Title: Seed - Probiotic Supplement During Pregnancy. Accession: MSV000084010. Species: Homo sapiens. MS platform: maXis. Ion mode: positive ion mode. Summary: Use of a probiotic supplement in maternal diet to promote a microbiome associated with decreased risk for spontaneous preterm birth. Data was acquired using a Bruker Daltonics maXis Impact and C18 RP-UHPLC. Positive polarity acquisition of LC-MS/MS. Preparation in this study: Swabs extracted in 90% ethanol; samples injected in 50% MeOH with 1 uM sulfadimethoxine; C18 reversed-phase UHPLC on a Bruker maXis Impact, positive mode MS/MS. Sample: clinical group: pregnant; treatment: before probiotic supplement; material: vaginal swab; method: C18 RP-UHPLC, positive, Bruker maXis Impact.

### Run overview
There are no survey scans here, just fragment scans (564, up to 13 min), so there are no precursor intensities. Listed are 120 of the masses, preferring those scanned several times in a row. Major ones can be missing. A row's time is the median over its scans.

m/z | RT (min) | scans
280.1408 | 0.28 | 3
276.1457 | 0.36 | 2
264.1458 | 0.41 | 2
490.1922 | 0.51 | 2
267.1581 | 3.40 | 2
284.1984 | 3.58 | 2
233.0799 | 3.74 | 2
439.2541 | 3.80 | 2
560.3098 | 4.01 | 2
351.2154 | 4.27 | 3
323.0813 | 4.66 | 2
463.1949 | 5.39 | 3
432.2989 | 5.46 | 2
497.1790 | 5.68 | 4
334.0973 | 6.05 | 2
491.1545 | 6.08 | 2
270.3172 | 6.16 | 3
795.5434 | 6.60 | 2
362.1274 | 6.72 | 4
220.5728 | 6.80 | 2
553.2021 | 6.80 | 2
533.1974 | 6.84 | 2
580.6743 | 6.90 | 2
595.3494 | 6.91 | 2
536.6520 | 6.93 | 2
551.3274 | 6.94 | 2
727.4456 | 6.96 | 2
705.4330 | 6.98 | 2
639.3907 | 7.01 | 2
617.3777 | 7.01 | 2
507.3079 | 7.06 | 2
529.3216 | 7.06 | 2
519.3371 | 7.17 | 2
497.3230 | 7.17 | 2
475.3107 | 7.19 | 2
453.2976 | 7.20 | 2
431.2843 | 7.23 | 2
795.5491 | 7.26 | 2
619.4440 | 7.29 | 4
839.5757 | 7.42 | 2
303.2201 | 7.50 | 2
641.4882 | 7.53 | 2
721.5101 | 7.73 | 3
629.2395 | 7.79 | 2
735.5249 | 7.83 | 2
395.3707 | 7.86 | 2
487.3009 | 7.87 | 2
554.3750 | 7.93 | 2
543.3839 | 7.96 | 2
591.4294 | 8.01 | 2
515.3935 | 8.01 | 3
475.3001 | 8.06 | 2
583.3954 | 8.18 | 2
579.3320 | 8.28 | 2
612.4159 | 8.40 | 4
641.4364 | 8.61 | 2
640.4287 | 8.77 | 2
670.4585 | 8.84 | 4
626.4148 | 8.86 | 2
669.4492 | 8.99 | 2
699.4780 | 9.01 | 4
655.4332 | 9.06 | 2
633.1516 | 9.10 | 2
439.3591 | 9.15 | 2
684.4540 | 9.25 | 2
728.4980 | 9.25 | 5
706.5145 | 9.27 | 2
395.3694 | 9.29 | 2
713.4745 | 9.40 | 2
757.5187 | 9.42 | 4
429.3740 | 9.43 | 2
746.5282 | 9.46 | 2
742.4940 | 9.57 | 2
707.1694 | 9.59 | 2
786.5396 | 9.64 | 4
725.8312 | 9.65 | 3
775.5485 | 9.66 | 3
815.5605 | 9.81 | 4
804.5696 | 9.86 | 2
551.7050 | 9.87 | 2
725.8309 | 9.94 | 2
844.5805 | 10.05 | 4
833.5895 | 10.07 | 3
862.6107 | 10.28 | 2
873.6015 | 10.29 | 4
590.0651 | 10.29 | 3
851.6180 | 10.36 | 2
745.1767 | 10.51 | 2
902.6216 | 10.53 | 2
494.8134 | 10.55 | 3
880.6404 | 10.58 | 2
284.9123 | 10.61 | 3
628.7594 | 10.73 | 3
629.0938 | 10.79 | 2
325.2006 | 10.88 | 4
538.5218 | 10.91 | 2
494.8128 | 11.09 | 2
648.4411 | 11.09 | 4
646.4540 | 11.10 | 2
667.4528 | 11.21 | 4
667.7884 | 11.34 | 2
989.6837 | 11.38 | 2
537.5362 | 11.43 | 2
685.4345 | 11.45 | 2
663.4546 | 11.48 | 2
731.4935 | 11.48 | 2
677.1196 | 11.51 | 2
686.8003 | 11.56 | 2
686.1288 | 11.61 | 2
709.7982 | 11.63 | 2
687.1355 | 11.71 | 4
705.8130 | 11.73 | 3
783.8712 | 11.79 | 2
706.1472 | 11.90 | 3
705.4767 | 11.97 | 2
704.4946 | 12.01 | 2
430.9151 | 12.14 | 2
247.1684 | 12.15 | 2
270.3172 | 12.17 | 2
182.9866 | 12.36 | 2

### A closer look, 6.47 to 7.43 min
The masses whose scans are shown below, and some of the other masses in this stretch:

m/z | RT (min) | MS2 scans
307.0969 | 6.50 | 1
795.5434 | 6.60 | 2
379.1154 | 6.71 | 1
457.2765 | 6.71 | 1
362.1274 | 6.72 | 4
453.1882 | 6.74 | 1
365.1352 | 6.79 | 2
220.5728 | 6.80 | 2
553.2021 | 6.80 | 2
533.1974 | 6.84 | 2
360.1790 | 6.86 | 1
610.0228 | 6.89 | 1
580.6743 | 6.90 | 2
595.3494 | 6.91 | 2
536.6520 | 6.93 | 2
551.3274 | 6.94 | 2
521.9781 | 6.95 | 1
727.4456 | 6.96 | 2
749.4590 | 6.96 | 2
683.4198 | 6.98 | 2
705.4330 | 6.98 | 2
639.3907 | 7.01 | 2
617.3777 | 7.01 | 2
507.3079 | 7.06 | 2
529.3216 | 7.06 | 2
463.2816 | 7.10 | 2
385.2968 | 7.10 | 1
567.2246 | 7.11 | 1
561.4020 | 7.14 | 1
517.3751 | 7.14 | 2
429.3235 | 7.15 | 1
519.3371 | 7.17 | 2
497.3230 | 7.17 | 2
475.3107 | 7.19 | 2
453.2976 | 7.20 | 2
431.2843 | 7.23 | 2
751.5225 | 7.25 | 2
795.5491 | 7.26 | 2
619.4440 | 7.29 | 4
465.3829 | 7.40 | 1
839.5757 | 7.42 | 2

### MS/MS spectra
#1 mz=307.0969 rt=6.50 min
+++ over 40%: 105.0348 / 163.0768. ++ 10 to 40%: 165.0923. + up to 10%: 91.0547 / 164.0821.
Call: Likely CC(COC(=O)c1ccccc1)OC(=O)c1ccccc1 (C17H16O4, [M+Na]+). (p = 0.72).
Candidates for C17H16O4 [M+Na]+, with the chance of each:
  CC(COC(=O)c1ccccc1)OC(=O)c1ccccc1, p=0.72
  none of these, p=0.28
Annotated peaks:
  91.0547 = C7H7+
  105.0348 = C7H5O+ benzoyl
  163.0768 = C10H11O2+
  165.0923 = C10H13O2+

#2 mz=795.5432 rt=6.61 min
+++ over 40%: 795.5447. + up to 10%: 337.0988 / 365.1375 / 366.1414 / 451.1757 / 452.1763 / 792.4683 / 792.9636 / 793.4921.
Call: Ion formula probably C39H80NaO14+. This ion alone may not settle the call.

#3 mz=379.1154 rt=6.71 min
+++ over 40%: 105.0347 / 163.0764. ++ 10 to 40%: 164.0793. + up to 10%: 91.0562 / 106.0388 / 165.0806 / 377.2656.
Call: C20H20NaO6+; most likely C20H20O6 as [M+Na]+. No structure assigned. (p = 0.81).
Candidates for C20H20O6 [M+Na]+, with the chance of each:
  CC(COC(=O)C(C)OC(=O)c1ccccc1)OC(=O)c1ccccc1 (in silico), p=0.06
  CC(COC(=O)c1ccccc1)OC(=O)C(C)OC(=O)c1ccccc1 (in silico), p=0.04
  none of these, p=0.90
Annotated peaks:
  105.0347 = C7H5O+

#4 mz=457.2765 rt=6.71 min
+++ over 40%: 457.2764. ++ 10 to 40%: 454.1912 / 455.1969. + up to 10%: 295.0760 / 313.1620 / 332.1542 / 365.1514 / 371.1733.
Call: Ion formula probably C22H42NaO8+. A better scan would help confirm this.

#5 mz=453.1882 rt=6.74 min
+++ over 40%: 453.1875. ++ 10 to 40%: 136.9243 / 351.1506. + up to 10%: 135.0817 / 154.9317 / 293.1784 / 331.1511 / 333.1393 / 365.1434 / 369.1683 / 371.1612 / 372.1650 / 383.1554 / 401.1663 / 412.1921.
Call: Ion formula probably C24H30NaO7+. (p = 0.83).
Annotated peaks:
  135.0817 = C9H11O+
  331.1511 = C17H24NaO5+
  333.1393 = C18H21O6+
  351.1506 = C18H23O7+
  369.1683 = C20H26NaO5+ loss of C4H4O2
  383.1554 = C22H23O6+
  401.1663 = C22H25O7+ loss of C2H5Na
  453.1875 = C24H30NaO7+ (precursor)

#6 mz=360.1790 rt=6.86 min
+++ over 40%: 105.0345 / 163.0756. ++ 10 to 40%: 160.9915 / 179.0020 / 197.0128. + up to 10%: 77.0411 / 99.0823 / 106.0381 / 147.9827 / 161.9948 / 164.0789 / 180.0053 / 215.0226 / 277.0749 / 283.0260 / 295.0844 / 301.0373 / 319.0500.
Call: Tentatively Di(propylene glycol) dibenzoate, CC(COCC(C)OC(=O)c1ccccc1)OC(=O)c1ccccc1 (C20H22O5, [M+NH4]+). (p = 0.59).
Candidates for C20H22O5 [M+NH4]+, with the chance of each:
  Di(propylene glycol) dibenzoate, CC(COCC(C)OC(=O)c1ccccc1)OC(=O)c1ccccc1, p=0.59
  2-(2-benzoyloxypropoxy)propyl benzoate, CC(COC(=O)c1ccccc1)OCC(C)OC(=O)c1ccccc1, p=0.14
  2-(1-benzoyloxypropan-2-yloxy)propyl benzoate, CC(COC(=O)c1ccccc1)OC(C)COC(=O)c1ccccc1, p=0.06
  3-(3-benzoyloxypropoxy)propyl benzoate, O=C(OCCCOCCCOC(=O)c1ccccc1)c1ccccc1, p=0.04
  none of these, p=0.17
Annotated peaks:
  105.0345 = C7H5O+
  163.0756 = C10H11O2+

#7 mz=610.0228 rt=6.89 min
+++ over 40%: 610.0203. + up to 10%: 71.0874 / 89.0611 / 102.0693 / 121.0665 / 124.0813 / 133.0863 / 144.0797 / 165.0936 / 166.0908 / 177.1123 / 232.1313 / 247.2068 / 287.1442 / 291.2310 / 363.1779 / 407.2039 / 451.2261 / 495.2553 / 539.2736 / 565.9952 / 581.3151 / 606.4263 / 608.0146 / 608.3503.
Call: By mass alone: 89.0611 C4H9O2+, 71.0874 C5H11+. Formula: undetermined. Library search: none.

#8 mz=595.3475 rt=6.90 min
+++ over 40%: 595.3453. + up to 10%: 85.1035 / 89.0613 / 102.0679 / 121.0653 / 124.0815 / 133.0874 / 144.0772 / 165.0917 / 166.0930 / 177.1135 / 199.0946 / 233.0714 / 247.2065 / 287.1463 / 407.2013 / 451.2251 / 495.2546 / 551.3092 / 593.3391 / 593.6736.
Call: By mass alone: 89.0613 C4H9O2+, 85.1035 C6H13+. Formula: undetermined. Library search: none.

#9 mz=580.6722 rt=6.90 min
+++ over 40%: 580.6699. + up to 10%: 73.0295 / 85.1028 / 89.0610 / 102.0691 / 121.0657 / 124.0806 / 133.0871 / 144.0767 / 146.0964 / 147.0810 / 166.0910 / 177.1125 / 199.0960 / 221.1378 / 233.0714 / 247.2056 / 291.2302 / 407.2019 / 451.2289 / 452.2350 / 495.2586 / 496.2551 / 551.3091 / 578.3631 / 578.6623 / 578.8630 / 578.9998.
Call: By mass alone: 89.0610 C4H9O2+, 85.1028 C6H13+, 73.0295 C3H5O2+. Formula: undetermined. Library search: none.

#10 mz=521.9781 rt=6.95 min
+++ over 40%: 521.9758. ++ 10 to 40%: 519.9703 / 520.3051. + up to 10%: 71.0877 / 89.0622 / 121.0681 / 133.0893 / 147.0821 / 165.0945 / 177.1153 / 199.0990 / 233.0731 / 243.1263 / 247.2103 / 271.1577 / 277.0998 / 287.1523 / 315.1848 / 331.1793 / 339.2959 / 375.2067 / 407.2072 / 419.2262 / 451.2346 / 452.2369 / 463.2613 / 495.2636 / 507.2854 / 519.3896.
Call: By mass alone: 89.0622 C4H9O2+, 71.0877 C5H11+. Formula: undetermined. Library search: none.

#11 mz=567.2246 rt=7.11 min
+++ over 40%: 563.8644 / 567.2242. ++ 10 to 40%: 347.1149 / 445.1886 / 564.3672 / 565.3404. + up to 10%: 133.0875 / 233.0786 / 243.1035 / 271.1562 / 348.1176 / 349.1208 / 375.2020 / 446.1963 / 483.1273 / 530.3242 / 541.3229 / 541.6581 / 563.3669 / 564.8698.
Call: Ion formula probably C29H36NaO10+. A better scan would help confirm this.

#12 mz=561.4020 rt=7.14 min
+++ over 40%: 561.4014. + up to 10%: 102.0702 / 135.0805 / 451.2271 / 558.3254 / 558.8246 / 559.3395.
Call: Ion formula probably C28H58NaO9+. A better scan would help confirm this.

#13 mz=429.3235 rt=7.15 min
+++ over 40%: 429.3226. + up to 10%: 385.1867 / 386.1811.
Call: Ion formula probably C24H45O6+. A better scan would help confirm this.

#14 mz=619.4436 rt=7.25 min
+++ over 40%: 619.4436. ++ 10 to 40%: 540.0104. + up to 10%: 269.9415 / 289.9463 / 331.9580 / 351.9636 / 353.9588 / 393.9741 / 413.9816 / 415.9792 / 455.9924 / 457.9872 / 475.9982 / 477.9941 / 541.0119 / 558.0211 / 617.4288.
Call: Ion formula probably C31H64NaO10+. This ion alone may not settle the call.

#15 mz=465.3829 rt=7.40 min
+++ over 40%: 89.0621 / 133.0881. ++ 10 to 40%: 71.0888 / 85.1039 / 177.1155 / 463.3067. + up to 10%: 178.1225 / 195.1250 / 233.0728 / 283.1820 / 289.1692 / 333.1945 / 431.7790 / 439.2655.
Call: C25H53O7+; most likely C25H52O7 as [M+H]+. No structure assigned. A better scan would help confirm this. (p = 0.83).
Candidates for C25H52O7 [M+H]+, with the chance of each:
  CCCCCCCCCCCCCOCCOCCOCCOCCOCCOCCO, p=0.27
  CC(C)CCCCCCCCCCOCCOCCOCCOCCOCCOCCO, p=0.04
  none of these, p=0.69
Annotated peaks:
  177.1155 = C8H17O4+
  195.1250 = C8H19O5+

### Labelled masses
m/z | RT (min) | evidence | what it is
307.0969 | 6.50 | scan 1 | likely CC(COC(=O)c1ccccc1)OC(=O)c1ccccc1, C17H16O4 [M+Na]+, usually a lab contaminant
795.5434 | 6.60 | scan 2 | tentatively C39H80NaO14+
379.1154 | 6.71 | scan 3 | probably C20H20O6 [M+Na]+
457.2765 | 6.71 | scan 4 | tentatively C22H42NaO8+
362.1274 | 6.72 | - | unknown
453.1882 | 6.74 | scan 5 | tentatively C24H30NaO7+
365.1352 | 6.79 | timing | probably [M+Na]+ of the molecule that gives 360.1790 (tentatively Di(propylene glycol) dibenzoate), usually a lab contaminant
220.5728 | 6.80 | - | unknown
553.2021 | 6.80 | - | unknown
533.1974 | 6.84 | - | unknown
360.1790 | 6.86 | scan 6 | tentatively Di(propylene glycol) dibenzoate, C20H22O5 [M+NH4]+, usually a lab contaminant
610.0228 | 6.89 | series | probably a PEG-type polymer or detergent, one of a series with steps of C2H4O
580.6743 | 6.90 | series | probably a PEG-type polymer or detergent, one of a series with steps of C2H4O
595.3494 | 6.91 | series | probably a PEG-type polymer or detergent, one of a series with steps of C2H4O
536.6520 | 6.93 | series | probably a PEG-type polymer or detergent, one of a series with steps of C2H4O
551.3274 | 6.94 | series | probably a PEG-type polymer or detergent, one of a series with steps of C2H4O
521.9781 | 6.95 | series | probably a PEG-type polymer or detergent, one of a series with steps of C2H4O
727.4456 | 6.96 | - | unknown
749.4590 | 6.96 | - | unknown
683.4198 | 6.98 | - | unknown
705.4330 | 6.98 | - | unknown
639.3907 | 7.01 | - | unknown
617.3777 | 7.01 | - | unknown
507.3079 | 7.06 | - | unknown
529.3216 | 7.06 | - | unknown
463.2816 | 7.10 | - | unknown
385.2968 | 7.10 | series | probably a PEG-type polymer or detergent, one of a series with steps of C2H4O
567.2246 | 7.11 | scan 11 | tentatively C29H36NaO10+
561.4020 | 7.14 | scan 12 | tentatively C28H58NaO9+, in a PEG-type series, so probably a contaminant
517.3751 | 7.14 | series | probably a PEG-type polymer or detergent, one of a series with steps of C2H4O
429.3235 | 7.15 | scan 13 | tentatively C24H45O6+, in a PEG-type series, so probably a contaminant
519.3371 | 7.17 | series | probably a PEG-type polymer or detergent, one of a series with steps of C2H4O
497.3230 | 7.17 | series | probably a PEG-type polymer or detergent, one of a series with steps of C2H4O
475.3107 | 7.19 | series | probably a PEG-type polymer or detergent, one of a series with steps of C2H4O
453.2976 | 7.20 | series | probably a PEG-type polymer or detergent, one of a series with steps of C2H4O
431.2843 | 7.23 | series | probably a PEG-type polymer or detergent, one of a series with steps of C2H4O
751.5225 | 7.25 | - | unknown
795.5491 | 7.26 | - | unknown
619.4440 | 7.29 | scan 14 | tentatively C31H64NaO10+
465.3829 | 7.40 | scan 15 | probably C25H52O7 [M+H]+
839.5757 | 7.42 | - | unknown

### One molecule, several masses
- At 6.86 min, 2 masses probably come from one molecule, tentatively Di(propylene glycol) dibenzoate (C20H22O5), usually a lab contaminant: 360.1790 [M+NH4]+ and 365.1352 [M+Na]+.